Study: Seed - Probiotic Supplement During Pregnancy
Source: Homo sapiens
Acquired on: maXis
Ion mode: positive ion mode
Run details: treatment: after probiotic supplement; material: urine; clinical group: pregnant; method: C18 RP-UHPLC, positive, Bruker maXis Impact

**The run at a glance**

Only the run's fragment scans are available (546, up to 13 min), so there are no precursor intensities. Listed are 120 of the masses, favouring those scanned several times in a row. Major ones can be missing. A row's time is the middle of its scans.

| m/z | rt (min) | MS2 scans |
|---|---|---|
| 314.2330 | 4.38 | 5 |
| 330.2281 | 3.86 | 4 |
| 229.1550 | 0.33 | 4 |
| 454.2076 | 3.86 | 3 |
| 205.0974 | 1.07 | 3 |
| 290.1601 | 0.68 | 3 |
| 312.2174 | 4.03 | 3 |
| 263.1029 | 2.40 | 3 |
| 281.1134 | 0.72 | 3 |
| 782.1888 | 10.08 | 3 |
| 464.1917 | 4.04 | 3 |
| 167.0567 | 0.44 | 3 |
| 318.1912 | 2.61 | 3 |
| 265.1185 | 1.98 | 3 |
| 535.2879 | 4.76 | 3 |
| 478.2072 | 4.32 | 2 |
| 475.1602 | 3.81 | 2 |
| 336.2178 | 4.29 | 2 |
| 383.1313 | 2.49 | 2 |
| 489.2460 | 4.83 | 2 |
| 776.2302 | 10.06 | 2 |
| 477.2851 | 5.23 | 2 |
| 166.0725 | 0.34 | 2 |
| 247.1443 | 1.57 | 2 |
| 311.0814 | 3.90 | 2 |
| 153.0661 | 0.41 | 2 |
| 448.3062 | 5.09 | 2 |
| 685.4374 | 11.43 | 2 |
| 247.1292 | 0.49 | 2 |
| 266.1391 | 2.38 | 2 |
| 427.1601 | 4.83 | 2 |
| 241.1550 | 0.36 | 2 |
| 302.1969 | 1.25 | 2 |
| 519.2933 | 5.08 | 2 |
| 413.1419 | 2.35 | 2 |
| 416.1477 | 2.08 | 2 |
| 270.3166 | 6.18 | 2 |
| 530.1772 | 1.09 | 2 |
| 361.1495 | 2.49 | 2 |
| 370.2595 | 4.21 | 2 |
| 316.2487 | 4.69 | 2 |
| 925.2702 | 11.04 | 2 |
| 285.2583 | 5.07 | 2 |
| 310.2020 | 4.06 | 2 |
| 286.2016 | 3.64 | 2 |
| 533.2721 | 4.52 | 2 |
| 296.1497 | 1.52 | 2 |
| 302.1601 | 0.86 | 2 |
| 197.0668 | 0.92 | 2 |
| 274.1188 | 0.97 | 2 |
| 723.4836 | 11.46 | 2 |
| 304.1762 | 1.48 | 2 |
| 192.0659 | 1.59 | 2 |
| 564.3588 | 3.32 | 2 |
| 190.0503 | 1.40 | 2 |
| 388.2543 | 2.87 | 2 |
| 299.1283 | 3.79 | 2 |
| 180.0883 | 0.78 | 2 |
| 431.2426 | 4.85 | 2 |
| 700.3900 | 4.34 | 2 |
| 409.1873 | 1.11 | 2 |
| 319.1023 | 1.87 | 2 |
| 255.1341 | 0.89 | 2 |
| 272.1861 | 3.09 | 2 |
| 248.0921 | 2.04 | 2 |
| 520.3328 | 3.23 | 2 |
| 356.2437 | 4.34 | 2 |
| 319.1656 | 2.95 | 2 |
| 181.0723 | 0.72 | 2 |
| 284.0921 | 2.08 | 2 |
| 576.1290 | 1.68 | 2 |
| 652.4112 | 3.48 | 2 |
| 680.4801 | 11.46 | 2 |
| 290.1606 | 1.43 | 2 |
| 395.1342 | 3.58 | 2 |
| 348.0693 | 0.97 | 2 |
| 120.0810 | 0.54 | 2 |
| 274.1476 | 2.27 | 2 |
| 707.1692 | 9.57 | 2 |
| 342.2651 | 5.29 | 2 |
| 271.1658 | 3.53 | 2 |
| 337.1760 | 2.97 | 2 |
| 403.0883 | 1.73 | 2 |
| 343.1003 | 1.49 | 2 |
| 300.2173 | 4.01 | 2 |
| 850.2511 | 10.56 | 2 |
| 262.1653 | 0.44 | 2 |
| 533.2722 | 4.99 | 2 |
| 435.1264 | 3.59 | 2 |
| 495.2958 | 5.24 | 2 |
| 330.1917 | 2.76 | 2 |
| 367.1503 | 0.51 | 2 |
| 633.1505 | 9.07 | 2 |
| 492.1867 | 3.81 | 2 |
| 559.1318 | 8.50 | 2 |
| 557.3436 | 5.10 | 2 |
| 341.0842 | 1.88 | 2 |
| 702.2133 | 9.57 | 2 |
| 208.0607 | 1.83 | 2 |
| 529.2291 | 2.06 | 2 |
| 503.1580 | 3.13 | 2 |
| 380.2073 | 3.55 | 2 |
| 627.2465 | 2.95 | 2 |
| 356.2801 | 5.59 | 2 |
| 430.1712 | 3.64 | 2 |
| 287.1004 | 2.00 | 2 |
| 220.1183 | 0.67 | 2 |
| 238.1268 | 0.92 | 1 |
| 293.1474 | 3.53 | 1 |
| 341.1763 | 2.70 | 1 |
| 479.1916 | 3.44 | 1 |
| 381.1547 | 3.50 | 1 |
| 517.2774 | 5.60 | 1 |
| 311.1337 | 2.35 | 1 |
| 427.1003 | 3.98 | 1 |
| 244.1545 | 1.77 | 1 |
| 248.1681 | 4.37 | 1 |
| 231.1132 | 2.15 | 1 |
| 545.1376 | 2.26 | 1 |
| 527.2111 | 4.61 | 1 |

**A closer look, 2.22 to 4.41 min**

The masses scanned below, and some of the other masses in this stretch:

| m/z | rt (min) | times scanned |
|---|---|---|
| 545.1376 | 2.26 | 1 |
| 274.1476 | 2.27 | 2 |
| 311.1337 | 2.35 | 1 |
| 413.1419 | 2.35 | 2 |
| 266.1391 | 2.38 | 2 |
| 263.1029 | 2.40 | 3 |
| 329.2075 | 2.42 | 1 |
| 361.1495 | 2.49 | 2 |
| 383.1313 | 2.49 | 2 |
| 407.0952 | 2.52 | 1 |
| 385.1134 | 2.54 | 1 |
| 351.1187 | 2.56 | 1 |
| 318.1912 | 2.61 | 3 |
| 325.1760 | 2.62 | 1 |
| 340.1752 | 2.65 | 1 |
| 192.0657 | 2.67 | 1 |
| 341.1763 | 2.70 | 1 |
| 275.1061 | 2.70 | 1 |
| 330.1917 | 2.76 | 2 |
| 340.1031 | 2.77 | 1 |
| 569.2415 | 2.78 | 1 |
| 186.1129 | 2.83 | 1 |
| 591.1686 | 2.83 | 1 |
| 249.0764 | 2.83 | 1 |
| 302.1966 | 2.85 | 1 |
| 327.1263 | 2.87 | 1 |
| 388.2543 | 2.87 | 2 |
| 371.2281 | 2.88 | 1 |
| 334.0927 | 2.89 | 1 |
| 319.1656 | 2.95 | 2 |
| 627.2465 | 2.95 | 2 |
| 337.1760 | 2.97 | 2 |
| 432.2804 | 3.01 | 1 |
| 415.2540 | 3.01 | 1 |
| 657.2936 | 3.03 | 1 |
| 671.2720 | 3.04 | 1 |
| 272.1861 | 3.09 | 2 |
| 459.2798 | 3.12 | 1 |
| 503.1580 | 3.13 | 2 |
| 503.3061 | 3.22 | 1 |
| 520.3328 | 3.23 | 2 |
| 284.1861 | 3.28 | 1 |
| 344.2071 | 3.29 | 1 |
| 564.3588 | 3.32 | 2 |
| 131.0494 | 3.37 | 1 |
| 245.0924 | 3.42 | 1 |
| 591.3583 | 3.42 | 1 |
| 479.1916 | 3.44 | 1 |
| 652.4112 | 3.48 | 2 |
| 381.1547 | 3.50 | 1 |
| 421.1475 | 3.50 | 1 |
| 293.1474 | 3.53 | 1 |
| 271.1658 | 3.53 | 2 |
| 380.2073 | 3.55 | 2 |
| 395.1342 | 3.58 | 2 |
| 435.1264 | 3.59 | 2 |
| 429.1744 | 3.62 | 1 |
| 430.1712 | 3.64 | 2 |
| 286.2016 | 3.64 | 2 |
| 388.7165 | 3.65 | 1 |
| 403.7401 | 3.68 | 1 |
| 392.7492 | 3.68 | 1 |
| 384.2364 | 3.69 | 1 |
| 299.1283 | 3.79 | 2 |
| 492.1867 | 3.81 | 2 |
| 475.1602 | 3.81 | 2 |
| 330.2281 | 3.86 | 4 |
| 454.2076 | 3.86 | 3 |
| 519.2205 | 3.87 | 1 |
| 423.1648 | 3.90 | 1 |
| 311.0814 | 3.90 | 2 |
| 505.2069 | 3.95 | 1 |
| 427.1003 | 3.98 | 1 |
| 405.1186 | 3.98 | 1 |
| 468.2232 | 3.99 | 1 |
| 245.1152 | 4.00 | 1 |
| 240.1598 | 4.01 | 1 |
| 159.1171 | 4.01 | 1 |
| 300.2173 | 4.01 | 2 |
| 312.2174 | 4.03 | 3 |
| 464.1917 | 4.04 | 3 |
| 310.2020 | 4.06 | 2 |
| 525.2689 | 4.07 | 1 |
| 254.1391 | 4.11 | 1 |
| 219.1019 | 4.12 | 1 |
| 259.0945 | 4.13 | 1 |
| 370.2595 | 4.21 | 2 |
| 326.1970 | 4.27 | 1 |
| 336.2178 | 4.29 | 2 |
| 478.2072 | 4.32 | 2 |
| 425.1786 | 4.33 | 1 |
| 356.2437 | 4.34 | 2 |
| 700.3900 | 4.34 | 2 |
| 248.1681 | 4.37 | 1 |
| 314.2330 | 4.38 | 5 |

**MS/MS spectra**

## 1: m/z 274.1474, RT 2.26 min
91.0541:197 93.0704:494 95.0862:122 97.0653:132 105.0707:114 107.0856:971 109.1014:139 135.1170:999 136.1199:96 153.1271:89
Composition C13H24NO3S+; not identified further. (p = 0.99).
Assigned peaks: 91.0541 C7H7+; 93.0704 C7H9+; 95.0862 C7H11+; 97.0653 C6H9O+; 105.0707 C8H9+; 107.0856 C8H11+; 109.1014 C8H13+; 135.1170 C10H15+; 153.1271 C10H17O+

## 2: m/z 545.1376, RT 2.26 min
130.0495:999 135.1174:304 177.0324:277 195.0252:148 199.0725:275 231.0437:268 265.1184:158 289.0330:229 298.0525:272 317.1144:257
Ion C21H29N4O9S2+, likely [M+H]+ of C21H28N4O9S2; structure open. (p = 0.96). Class: Carboxylic acids and derivatives.
Possible structures for C21H28N4O9S2 [M+H]+ (probability): NC(CSSCC(NC(=O)CCC(NC(=O)Cc1ccccc1)C(=O)O)C(=O)NCC(=O)O)C(=O)O (in silico), p=0.20; not listed, p=0.80
Assigned peaks: 130.0495 C5H8NO3+; 135.1174 C10H15+; 199.0725 C8H11N2O4+; 265.1184 C13H17N2O4+

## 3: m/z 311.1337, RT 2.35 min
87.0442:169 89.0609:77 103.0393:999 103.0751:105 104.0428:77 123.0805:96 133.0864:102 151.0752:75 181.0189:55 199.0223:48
Composition C12H23O9+; not identified further. (p = 0.96).
Assigned peaks: 87.0442 C4H7O2+; 103.0393 C4H7O3+; 103.0751 C5H11O2+; 123.0805 C8H11O+; 133.0864 C6H13O3+; 151.0752 C9H11O2+

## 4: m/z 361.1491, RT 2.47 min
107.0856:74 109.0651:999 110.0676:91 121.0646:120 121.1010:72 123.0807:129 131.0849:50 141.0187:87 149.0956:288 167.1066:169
Ion C16H25O9+, likely [M+H]+ of C16H24O9; structure open. (p = 0.96).
Assigned peaks: 107.0856 C8H11+; 109.0651 C7H9O+; 121.0646 C8H9O+; 121.1010 C9H13+; 123.0807 C8H11O+; 131.0849 C10H11+; 141.0187 C6H5O4+; 149.0956 C10H13O+; 167.1066 C10H15O2+

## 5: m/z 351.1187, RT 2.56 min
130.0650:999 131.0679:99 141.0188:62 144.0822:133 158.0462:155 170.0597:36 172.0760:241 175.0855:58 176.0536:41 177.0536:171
Ion C16H19N2O7+, likely [M+H]+ of C16H18N2O7; structure open. (p = 0.92).
Assigned peaks: 130.0650 C9H8N+; 141.0188 C6H5O4+; 172.0760 C11H10NO+

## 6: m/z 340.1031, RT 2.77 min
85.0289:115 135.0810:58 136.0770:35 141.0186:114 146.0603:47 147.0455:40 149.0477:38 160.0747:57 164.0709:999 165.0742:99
Ion C15H18NO8+, likely [M+H]+ of C15H17NO8; structure open. (p = 0.95). Class: Organooxygen compounds.
Possible structures for C15H17NO8 [M+H]+ (probability): O=C1CCc2cc(OC3OC(C(=O)O)C(O)C(O)C3O)ccc2N1, p=0.29; C=CC(=O)Nc1ccc(OC2OC(C(=O)O)C(O)C(O)C2O)cc1, p=0.04; 5-Hydroxy-6-methoxyindole glucuronide, COc1cc2[nH]ccc2cc1OC1OC(C(=O)O)C(O)C(O)C1O, p=0.04; not listed, p=0.63
Assigned peaks: 85.0289 C4H5O2+; 135.0810 C9H11O+; 141.0186 C6H5O4+; 146.0603 C9H8NO+; 164.0709 C9H10NO2+

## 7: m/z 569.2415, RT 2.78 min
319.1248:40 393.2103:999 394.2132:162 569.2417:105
Ion C22H42NaO15+, likely [M+Na]+ of C22H42O15; structure open. (p = 0.83).
Possible structures for C22H42O15 [M+Na]+ (probability): O=C(O)C1OC(OCCOCCOCCOCCOCCOCCOCCOCCO)C(O)C(O)C1O (in silico), p=0.15; not listed, p=0.85
Assigned peaks: 393.2103 C16H34NaO9+; 569.2417 precursor

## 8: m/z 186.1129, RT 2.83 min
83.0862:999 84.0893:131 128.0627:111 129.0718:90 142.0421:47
Composition C9H16NO3+; not identified further. (p = 0.97). Class: Carboxylic acids and derivatives.
Assigned peaks: 83.0862 C6H11+

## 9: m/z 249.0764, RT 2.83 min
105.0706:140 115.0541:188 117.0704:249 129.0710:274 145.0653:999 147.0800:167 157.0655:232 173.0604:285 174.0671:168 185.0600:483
Ion C13H13O5+, likely [M+H]+ of C13H12O5; structure open. (p = 0.97).
Assigned peaks: 105.0706 C8H9+; 115.0541 C9H7+; 117.0704 C9H9+; 129.0710 C10H9+; 145.0653 C10H9O+; 147.0800 C10H11O+; 157.0655 C11H9O+ loss of C2H4O4; 173.0604 C11H9O2+ loss of C2H4O3; 174.0671 C11H10O2+•; 185.0600 C12H9O2+ loss of CH2O2 + H2O

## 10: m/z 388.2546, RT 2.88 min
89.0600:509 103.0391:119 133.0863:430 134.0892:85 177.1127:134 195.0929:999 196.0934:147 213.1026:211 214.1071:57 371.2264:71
Ion formula probably C16H38NO9+.

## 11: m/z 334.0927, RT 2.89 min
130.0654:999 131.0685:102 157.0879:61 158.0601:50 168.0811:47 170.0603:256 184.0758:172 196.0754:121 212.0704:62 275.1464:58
Ion formula probably C16H16NO7+. (p = 0.82).
Assigned peaks: 130.0654 C9H8N+; 158.0601 C10H8NO+; 168.0811 C12H10N+; 170.0603 C11H8NO+; 184.0758 C12H10NO+; 196.0754 C13H10NO+; 212.0704 C13H10NO2+

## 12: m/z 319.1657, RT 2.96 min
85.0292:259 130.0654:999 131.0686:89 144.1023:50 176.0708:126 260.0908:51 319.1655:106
Tentatively C[N+](C)(C)CC(CC(=O)[O-])OC(=O)Cc1c[nH]c2ccccc12 (C17H22N2O4, [M+H]+). (p = 0.64). Class: Indoles and derivatives.
Possible structures for C17H22N2O4 [M+H]+ (probability): C[N+](C)(C)CC(CC(=O)[O-])OC(=O)Cc1c[nH]c2ccccc12, p=0.64; not listed, p=0.36
Assigned peaks: 85.0292 C4H5O2+; 130.0654 C9H8N+; 144.1023 C7H14NO2+; 176.0708 C10H10NO2+; 319.1655 precursor

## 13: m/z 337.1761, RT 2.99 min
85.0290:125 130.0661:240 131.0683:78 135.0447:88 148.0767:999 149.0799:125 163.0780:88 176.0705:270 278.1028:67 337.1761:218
Ion formula probably C17H25N2O5+. (p = 0.66).
Possible structures for C17H24N2O5 [M+H]+ (probability): C[N+](C)(C)CC(CC(=O)[O-])OC(=O)CCC(=O)Nc1ccccc1 (in silico), p=0.14; not listed, p=0.86
Assigned peaks: 85.0290 C4H5O2+; 130.0661 C9H8N+; 135.0447 C8H7O2+; 148.0767 C9H10NO+; 176.0705 C10H10NO2+; 278.1028 C14H16NO5+ loss of C3H9N; 337.1761 precursor

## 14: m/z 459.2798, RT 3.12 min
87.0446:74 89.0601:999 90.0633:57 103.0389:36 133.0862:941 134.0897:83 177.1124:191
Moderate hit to decaethylene glycol, OCCOCCOCCOCCOCCOCCOCCOCCOCCOCCO; C20H42O11 as [M+H]+. The formula is firmer than the structure. Belongs to Organooxygen compounds.
Assigned peaks: 87.0446 C4H7O2+; 89.0601 C4H9O2+; 133.0862 C6H13O3+; 177.1124 C8H17O4+

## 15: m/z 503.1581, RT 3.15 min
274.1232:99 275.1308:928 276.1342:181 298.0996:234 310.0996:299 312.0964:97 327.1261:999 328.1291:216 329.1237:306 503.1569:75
[M+H]+ of C25H27ClN2O7; a weak lead is O=C(O)C1OC(Oc2cnc3c(c2)CCc2cc(Cl)ccc2C3=C2CCNCC2)C(O)C(O)C1O or something close to it. (p = 0.54).
Assigned peaks: 274.1232 C19H16NO+; 275.1308 C16H20ClN2+; 298.0996 C18H17ClNO+; 310.0996 C19H17ClNO+; 327.1261 C19H20ClN2O+; 503.1569 precursor

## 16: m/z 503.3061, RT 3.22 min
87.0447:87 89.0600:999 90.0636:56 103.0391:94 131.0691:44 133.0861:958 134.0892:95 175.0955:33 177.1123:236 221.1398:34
[M+H]+ of undecaethylene glycol (C22H46O12); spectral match. OCCOCCOCCOCCOCCOCCOCCOCCOCCOCCOCCO. Class: Organic oxygen compounds / Organooxygen compounds.
Assigned peaks: 87.0447 C4H7O2+; 89.0600 C4H9O2+ (*CCOCCO); 133.0861 C6H13O3+ (*CCOCCOCCO); 177.1123 C8H17O4+ (*CCOCCOCCOCCO); 221.1398 C10H21O5+ (*CCOCCOCCOCCOCCO)

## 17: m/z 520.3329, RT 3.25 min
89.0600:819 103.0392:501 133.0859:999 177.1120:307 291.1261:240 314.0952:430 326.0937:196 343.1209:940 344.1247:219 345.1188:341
Appears at about the same time as scan 16, and the two masses fit one molecule, C22H46O12, as [M+H]+ there and [M+NH4]+ here. Likely undecaethylene glycol, OCCOCCOCCOCCOCCOCCOCCOCCOCCOCCOCCO (C22H46O12, [M+NH4]+). (p = 0.85). Class: Organooxygen compounds.
Possible structures for C22H46O12 [M+NH4]+ (probability): undecaethylene glycol, OCCOCCOCCOCCOCCOCCOCCOCCOCCOCCOCCO, p=0.85; CCOC(O)COCCOCCOCCOCCOCCOCCOCCOCCOCCO, p=0.06; not listed, p=0.09
Assigned peaks: 89.0600 C4H9O2+ (*CCOCCO); 103.0392 C4H7O3+; 133.0859 C6H13O3+ (*CCOCCOCCO); 177.1120 C8H17O4+ (*CCOCCOCCOCCO)

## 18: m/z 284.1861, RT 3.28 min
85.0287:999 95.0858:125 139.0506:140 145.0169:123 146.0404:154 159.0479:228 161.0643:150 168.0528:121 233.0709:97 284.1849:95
Composition C15H26NO4+; not identified further. (p = 0.93).
Assigned peaks: 85.0287 C4H5O2+; 95.0858 C7H11+; 284.1849 precursor

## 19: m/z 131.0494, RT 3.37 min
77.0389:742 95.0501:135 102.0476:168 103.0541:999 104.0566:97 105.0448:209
Composition C9H7O+; not identified further. (p = 1.00).
Assigned peaks: 77.0389 C6H5+ loss of C3H2O; 102.0476 C8H6+•; 103.0541 C8H7+ loss of CO

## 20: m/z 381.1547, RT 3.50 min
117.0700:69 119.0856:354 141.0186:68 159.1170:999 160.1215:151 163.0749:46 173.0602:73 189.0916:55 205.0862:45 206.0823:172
Ion C19H25O8+, likely [M+H]+ of C19H24O8; structure open. (p = 0.72).
Assigned peaks: 117.0700 C9H9+; 119.0856 C9H11+; 141.0186 C6H5O4+; 159.1170 C12H15+; 163.0749 C10H11O2+; 173.0602 C11H9O2+; 189.0916 C12H13O2+; 205.0862 C12H13O3+

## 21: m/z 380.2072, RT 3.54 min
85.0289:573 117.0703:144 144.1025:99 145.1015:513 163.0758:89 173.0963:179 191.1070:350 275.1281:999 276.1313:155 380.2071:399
Composition C20H30NO6+; not identified further. (p = 1.00). Class: Fatty Acyls.
Assigned peaks: 85.0289 C4H5O2+; 117.0703 C9H9+; 144.1025 C7H14NO2+; 145.1015 C11H13+; 163.0758 C10H11O2+; 173.0963 C12H13O+; 191.1070 C12H15O2+; 275.1281 C16H19O4+; 380.2071 precursor

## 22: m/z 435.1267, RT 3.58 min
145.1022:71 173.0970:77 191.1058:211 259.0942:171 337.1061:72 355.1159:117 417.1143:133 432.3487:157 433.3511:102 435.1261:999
Ion formula probably C19H24NaO10+.

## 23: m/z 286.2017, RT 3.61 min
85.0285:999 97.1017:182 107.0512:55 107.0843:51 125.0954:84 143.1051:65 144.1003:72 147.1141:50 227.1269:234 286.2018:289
Composition C15H28NO4+; not identified further. A better scan would help confirm this. (p = 0.97).
Assigned peaks: 85.0285 C4H5O2+; 97.1017 C7H13+; 125.0954 C8H13O+; 286.2018 precursor

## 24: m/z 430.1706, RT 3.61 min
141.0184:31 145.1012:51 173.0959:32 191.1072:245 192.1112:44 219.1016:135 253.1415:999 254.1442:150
Ion formula probably C19H28NO10+. A better scan would help confirm this.

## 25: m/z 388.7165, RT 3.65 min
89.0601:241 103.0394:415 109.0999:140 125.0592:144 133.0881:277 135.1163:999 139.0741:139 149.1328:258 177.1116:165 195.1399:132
By mass alone: 149.1328 C11H17+, 103.0394 C4H7O3+, 89.0601 C4H9O2+. No confident formula. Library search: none.

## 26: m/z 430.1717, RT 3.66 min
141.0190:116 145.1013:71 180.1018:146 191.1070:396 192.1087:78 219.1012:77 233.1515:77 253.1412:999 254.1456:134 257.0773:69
Ion formula probably C19H28NO10+. A better scan would help confirm this.

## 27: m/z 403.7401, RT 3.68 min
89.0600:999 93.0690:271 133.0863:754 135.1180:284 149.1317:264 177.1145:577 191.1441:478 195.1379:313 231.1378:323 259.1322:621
By mass alone: 133.0863 C6H13O3+, 89.0600 C4H9O2+. No confident formula. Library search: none.

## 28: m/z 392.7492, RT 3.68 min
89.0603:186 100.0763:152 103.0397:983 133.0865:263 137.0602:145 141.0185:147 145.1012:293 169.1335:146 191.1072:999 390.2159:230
By mass alone: 145.1012 C11H13+, 141.0185 C6H5O4+, 137.0602 C8H9O2+, 133.0865 C6H13O3+, 103.0397 C4H7O3+, 100.0763 C5H10NO+, 89.0603 C4H9O2+. No confident formula. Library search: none.

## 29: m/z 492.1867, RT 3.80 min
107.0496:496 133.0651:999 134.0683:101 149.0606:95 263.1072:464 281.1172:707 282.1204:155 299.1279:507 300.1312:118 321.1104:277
[M+NH4]+ of C24H26O10; a weak lead is Enterolactone 3''-glucuronide, O=C1OCC(Cc2cccc(OC3OC(C(=O)O)C(O)C(O)C3O)c2)C1Cc1cccc(O)c1 or something close to it. (p = 0.51).
Possible structures for C24H26O10 [M+NH4]+ (probability): Enterolactone 3''-glucuronide, O=C1OCC(Cc2cccc(OC3OC(C(=O)O)C(O)C(O)C3O)c2)C1Cc1cccc(O)c1, p=0.26; Enterolactone 3'-glucuronide, O=C1OCC(Cc2cccc(O)c2)C1Cc1cccc(OC2OC(C(=O)O)C(O)C(O)C2O)c1, p=0.24; not listed, p=0.50
Assigned peaks: 107.0496 C7H7O+; 133.0651 C9H9O+; 149.0606 C9H9O2+; 263.1072 C18H15O2+; 281.1172 C18H17O3+; 299.1279 C18H19O4+

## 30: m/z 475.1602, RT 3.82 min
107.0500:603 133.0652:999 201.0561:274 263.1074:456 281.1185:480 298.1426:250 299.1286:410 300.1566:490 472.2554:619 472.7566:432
Comes out with scan 29, and together they fit one molecule, C24H26O10, as [M+NH4]+ there and [M+H]+ here. That would make the ion C24H27O10+.
Possible structures for C24H26O10 [M+H]+ (probability): Enterolactone 3''-glucuronide, O=C1OCC(Cc2cccc(OC3OC(C(=O)O)C(O)C(O)C3O)c2)C1Cc1cccc(O)c1, p=0.23; Enterolactone 3'-glucuronide, O=C1OCC(Cc2cccc(O)c2)C1Cc1cccc(OC2OC(C(=O)O)C(O)C(O)C2O)c1, p=0.21; not listed, p=0.56
Assigned peaks: 107.0500 C7H7O+; 133.0652 C9H9O+; 263.1074 C18H15O2+; 281.1185 C18H17O3+; 298.1426 C15H22O6+•; 299.1286 C18H19O4+

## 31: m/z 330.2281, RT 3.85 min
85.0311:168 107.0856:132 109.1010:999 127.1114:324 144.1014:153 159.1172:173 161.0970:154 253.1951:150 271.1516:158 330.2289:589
Ion C17H32NO5+, likely [M+H]+ of C17H31NO5; structure open. A better scan would help confirm this. (p = 0.80).
Assigned peaks: 107.0856 C8H11+; 109.1010 C8H13+; 127.1114 C8H15O+; 144.1014 C7H14NO2+; 159.1172 C12H15+; 161.0970 C11H13O+; 330.2289 precursor

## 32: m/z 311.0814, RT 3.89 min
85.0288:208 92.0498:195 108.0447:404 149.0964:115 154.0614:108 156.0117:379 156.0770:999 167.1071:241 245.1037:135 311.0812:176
Likely Sulfadimethoxine, COc1cc(NS(=O)(=O)c2ccc(N)cc2)nc(OC)n1 (C12H14N4O4S, [M+H]+). (p = 0.77). Class: Benzene and substituted derivatives.
Possible structures for C12H14N4O4S [M+H]+ (probability): Sulfadimethoxine, COc1cc(NS(=O)(=O)c2ccc(N)cc2)nc(OC)n1, p=0.77; sulphamoprine, COc1cc(OC)nc(NS(=O)(=O)c2ccc(N)cc2)n1, p=0.09; Sulfadoxine, COc1ncnc(NS(=O)(=O)c2ccc(N)cc2)c1OC, p=0.05; not listed, p=0.09
Assigned peaks: 85.0288 C4H5O2+; 92.0498 C6H6N+ (*c1ccc(N)cc1); 108.0447 C6H6NO+; 149.0964 C10H13O+; 154.0614 C6H8N3O2+ (*Nc1cc(OC)nc(OC)n1); 156.0117 C6H6NO2S+ (*S(=O)(=O)c1ccc(N)cc1); 156.0770 C6H10N3O2+ (*Nc1cc(OC)nc(OC)n1); 167.1071 C10H15O2+; 245.1037 C12H13N4O2+ loss of H2O2S; 311.0812 precursor

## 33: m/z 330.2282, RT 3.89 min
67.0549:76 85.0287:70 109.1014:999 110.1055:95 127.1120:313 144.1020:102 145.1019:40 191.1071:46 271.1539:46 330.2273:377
Ion C17H32NO5+, likely [M+H]+ of C17H31NO5; structure open. (p = 0.89).
Assigned peaks: 67.0549 C5H7+; 85.0287 C4H5O2+; 109.1014 C8H13+; 127.1120 C8H15O+; 144.1020 C7H14NO2+; 145.1019 C11H13+; 271.1539 C14H23O5+ loss of C3H9N; 330.2273 precursor

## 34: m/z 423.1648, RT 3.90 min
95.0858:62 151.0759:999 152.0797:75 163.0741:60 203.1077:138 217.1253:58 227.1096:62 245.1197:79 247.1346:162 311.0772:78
Ion formula probably C21H27O9+. (p = 0.54).
Assigned peaks: 95.0858 C7H11+; 151.0759 C9H11O2+; 203.1077 C13H15O2+; 311.0772 C14H15O8+

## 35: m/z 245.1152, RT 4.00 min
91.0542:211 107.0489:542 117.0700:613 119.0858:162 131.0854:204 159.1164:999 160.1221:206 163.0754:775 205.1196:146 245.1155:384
Tentatively 2-Hydroxyibuprofen, CC(C(=O)O)c1ccc(CC(C)(C)O)cc1 (C13H18O3, [M+Na]+). (p = 0.59). Class: Phenylpropanoic acids.
Possible structures for C13H18O3 [M+Na]+ (probability): 2-Hydroxyibuprofen, CC(C(=O)O)c1ccc(CC(C)(C)O)cc1, p=0.59; not listed, p=0.41
Assigned peaks: 91.0542 C7H7+; 107.0489 C7H7O+; 117.0700 C9H9+; 119.0858 C9H11+; 131.0854 C10H11+; 159.1164 C12H15+ loss of CH3NaO3; 163.0754 C10H11O2+ loss of C3H7NaO; 245.1155 precursor

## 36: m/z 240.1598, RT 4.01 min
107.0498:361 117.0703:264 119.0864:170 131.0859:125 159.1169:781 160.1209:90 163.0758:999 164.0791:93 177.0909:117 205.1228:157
Appears at about the same time as scan 35, and the two masses fit one molecule, C13H18O3, as [M+Na]+ there and [M+NH4]+ here. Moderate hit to 2-Hydroxyibuprofen, CC(C(=O)O)c1ccc(CC(C)(C)O)cc1; C13H18O3 as [M+NH4]+. The formula is firmer than the structure.
Assigned peaks: 107.0498 C7H7O+; 117.0703 C9H9+; 119.0864 C9H11+; 131.0859 C10H11+; 159.1169 C12H15+; 163.0758 C10H11O2+; 205.1228 C13H17O2+ loss of H2O + NH3

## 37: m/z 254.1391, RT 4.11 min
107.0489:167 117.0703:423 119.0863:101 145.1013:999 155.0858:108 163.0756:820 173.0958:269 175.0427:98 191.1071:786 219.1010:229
Likely Ibuprofen carboxy acid, CC(Cc1ccc(C(C)C(=O)O)cc1)C(=O)O (C13H16O4, [M+NH4]+). (p = 0.84). Class: Phenylpropanoic acids.
Possible structures for C13H16O4 [M+NH4]+ (probability): Ibuprofen carboxy acid, CC(Cc1ccc(C(C)C(=O)O)cc1)C(=O)O, p=0.84; 2-[3-(1-carboxyethyl)-5-methylphenyl]propanoic acid, Cc1cc(C(C)C(=O)O)cc(C(C)C(=O)O)c1, p=0.04; not listed, p=0.12
Assigned peaks: 107.0489 C7H7O+; 117.0703 C9H9+; 119.0863 C9H11+; 145.1013 C11H13+; 155.0858 C12H11+; 163.0756 C10H11O2+ loss of C3H9NO2; 173.0958 C12H13O+; 191.1071 C12H15O2+ loss of CH5NO2

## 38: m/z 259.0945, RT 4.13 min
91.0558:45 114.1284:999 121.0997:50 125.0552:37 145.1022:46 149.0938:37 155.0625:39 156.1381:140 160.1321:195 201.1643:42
Elutes with scan 37, and the two masses fit one molecule, C13H16O4, as [M+NH4]+ there and [M+Na]+ here. So this ion is probably C13H16NaO4+.

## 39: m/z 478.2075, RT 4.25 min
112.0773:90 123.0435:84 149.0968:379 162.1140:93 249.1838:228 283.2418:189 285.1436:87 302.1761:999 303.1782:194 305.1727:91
Ion formula probably C24H32NO9+. (p = 0.63).
Assigned peaks: 123.0435 C7H7O2+; 149.0968 C10H13O+; 283.2418 C21H31+; 302.1761 C18H24NO3+

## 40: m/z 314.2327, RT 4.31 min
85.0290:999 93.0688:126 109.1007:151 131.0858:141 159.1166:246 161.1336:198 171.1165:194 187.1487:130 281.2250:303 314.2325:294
Ion formula probably C17H32NO4+. (p = 0.82).
Assigned peaks: 85.0290 C4H5O2+; 109.1007 C8H13+; 131.0858 C10H11+; 159.1166 C12H15+; 161.1336 C12H17+; 171.1165 C13H15+; 187.1487 C14H19+; 314.2325 precursor

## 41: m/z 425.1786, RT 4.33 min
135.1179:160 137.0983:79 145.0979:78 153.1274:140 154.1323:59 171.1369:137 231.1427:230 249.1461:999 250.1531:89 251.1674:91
Precursor loses C6H8O6 to 249.1461. By mass alone: 153.1274 C10H17O+, 145.0979 C6H13N2O2+. No confident formula. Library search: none.

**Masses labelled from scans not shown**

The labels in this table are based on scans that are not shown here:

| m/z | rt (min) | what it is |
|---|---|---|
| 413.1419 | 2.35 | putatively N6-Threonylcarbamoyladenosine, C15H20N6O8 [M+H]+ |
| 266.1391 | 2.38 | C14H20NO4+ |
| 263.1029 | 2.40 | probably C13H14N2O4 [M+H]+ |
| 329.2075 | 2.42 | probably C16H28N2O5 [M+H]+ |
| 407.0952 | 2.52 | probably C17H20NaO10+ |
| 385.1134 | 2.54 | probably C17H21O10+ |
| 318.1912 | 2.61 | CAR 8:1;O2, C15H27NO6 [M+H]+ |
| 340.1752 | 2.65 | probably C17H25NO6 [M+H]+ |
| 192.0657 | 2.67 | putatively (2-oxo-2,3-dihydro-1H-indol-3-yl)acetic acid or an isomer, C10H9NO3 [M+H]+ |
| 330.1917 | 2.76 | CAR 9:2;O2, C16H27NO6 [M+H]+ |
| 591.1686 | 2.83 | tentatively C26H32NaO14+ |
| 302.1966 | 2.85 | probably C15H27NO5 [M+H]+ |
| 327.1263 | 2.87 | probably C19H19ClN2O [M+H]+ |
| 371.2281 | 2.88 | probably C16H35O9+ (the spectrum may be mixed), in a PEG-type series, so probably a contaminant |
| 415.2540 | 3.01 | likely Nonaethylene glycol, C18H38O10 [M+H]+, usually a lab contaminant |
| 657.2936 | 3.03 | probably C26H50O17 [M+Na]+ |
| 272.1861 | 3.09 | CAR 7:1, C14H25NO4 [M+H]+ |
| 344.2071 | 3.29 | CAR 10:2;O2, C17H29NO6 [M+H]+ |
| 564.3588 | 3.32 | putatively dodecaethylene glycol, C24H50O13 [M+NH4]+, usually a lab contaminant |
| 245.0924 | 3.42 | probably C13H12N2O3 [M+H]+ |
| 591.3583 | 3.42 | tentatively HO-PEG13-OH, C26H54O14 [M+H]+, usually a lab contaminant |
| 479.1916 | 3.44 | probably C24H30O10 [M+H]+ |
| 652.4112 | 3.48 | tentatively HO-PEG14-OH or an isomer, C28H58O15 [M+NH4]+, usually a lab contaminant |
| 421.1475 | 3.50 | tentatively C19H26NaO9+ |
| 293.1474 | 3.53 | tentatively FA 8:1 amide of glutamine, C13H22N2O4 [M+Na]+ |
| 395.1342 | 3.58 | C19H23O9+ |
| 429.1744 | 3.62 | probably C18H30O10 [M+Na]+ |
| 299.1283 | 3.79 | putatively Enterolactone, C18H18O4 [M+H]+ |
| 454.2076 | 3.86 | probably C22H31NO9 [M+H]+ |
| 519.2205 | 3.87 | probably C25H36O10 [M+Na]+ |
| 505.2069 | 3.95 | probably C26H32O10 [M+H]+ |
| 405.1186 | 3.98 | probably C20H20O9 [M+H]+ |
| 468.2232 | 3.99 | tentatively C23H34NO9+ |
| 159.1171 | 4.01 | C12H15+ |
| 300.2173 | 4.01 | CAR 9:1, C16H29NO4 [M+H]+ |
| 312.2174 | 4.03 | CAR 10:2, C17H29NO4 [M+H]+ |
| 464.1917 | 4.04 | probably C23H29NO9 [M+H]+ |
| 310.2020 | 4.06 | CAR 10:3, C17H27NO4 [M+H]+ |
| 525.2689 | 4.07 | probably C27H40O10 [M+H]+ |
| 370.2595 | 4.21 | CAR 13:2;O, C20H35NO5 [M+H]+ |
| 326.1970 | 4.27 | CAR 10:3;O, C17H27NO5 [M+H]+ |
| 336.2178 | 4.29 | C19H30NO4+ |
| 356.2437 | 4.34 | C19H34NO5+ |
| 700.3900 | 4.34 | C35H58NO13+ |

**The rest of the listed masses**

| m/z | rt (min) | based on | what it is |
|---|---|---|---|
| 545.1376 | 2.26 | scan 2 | probably C21H28N4O9S2 [M+H]+ |
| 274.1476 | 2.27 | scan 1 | C13H24NO3S+ |
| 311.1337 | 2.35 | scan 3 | C12H23O9+ |
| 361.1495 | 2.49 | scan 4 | probably C16H24O9 [M+H]+ |
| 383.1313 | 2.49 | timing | probably [M+Na]+ of the molecule that gives 361.1495 (C16H24O9) |
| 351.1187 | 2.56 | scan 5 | probably C16H18N2O7 [M+H]+ |
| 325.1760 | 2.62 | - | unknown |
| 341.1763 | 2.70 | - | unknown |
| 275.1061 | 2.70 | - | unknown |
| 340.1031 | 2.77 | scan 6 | probably C15H17NO8 [M+H]+ |
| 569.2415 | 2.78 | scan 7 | probably C22H42O15 [M+Na]+ |
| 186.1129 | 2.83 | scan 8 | C9H16NO3+ |
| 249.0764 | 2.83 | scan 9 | probably C13H12O5 [M+H]+ |
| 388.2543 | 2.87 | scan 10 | tentatively C16H38NO9+ |
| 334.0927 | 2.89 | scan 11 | tentatively C16H16NO7+ |
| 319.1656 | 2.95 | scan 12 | tentatively C[N+](C)(C)CC(CC(=O)[O-])OC(=O)Cc1c[nH]c2ccccc12, C17H22N2O4 [M+H]+ |
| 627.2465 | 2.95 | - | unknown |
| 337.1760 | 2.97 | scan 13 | tentatively C17H25N2O5+ |
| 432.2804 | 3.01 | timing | probably [M+NH4]+ of the molecule that gives 415.2540 (likely Nonaethylene glycol), usually a lab contaminant |
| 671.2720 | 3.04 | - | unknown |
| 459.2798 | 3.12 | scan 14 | tentatively decaethylene glycol or an isomer, C20H42O11 [M+H]+, usually a lab contaminant |
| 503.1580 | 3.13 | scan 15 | tentatively O=C(O)C1OC(Oc2cnc3c(c2)CCc2cc(Cl)ccc2C3=C2CCNCC2)C(O)C(O)C1O or an isomer, C25H27ClN2O7 [M+H]+ |
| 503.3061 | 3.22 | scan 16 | putatively undecaethylene glycol, C22H46O12 [M+H]+, usually a lab contaminant |
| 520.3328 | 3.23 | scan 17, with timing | probably [M+NH4]+ of the molecule that gives 503.3061 (putatively undecaethylene glycol), usually a lab contaminant |
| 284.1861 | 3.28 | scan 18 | C15H26NO4+ |
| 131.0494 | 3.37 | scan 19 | C9H7O+ |
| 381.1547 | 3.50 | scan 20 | probably C19H24O8 [M+H]+ |
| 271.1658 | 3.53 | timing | probably [M+H]+ of the molecule that gives 293.1474 (tentatively FA 8:1 amide of glutamine) |
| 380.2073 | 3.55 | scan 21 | C20H30NO6+ |
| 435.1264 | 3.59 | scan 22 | tentatively C19H24NaO10+ |
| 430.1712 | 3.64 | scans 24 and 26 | tentatively C19H28NO10+ |
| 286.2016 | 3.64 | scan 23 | probably C15H28NO4+ |
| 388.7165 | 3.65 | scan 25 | unknown |
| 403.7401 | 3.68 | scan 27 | unknown |
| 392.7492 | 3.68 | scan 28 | unknown |
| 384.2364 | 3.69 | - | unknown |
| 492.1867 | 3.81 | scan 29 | tentatively Enterolactone 3''-glucuronide or an isomer, C24H26O10 [M+NH4]+ |
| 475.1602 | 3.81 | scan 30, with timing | probably [M+H]+ of the molecule that gives 492.1867 (tentatively Enterolactone 3''-glucuronide or an isomer) |
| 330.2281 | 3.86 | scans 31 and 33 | probably C17H31NO5 [M+H]+ |
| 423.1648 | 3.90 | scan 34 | tentatively C21H27O9+ |
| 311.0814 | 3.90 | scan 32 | likely Sulfadimethoxine, C12H14N4O4S [M+H]+, often an added standard |
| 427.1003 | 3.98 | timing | probably [M+Na]+ of the molecule that gives 405.1186 (C20H20O9) |
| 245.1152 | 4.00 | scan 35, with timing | probably [M+Na]+ of the molecule that gives 240.1598 (tentatively 2-Hydroxyibuprofen or an isomer) |
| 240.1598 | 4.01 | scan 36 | tentatively 2-Hydroxyibuprofen or an isomer, C13H18O3 [M+NH4]+ |
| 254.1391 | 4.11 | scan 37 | likely Ibuprofen carboxy acid, C13H16O4 [M+NH4]+ |
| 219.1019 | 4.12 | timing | probably [M+H-H2O]+ of the molecule that gives 254.1391 (likely Ibuprofen carboxy acid) |
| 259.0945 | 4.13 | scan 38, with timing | probably [M+Na]+ of the molecule that gives 254.1391 (likely Ibuprofen carboxy acid) |
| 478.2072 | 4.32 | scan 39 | tentatively C24H32NO9+ |
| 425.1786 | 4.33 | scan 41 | unknown |
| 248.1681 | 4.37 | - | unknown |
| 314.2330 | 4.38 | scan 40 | tentatively C17H32NO4+ |

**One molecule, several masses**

- At 2.49 min, 2 masses probably come from one molecule, C16H24O9: 361.1495 [M+H]+ and 383.1313 [M+Na]+.
- At 3.01 min, 2 masses probably come from one molecule, likely Nonaethylene glycol (C18H38O10), usually a lab contaminant: 415.2540 [M+H]+ and 432.2804 [M+NH4]+.
- At 3.22 min, 2 masses probably come from one molecule, putatively undecaethylene glycol (C22H46O12), usually a lab contaminant: 503.3061 [M+H]+ and 520.3328 [M+NH4]+.
- At 3.53 min, 2 masses probably come from one molecule, tentatively FA 8:1 amide of glutamine (C13H22N2O4): 293.1474 [M+Na]+ and 271.1658 [M+H]+.
- At 3.81 min, 2 masses probably come from one molecule, tentatively Enterolactone 3''-glucuronide or an isomer (C24H26O10): 492.1867 [M+NH4]+ and 475.1602 [M+H]+.
- At 3.98 min, 2 masses probably come from one molecule, C20H20O9: 405.1186 [M+H]+ and 427.1003 [M+Na]+.
- At 4.01 min, 2 masses probably come from one molecule, tentatively 2-Hydroxyibuprofen or an isomer (C13H18O3): 240.1598 [M+NH4]+ and 245.1152 [M+Na]+.
- At 4.11 min, 3 masses probably come from one molecule, likely Ibuprofen carboxy acid (C13H16O4): 254.1391 [M+NH4]+, 259.0945 [M+Na]+ and 219.1019 [M+H-H2O]+.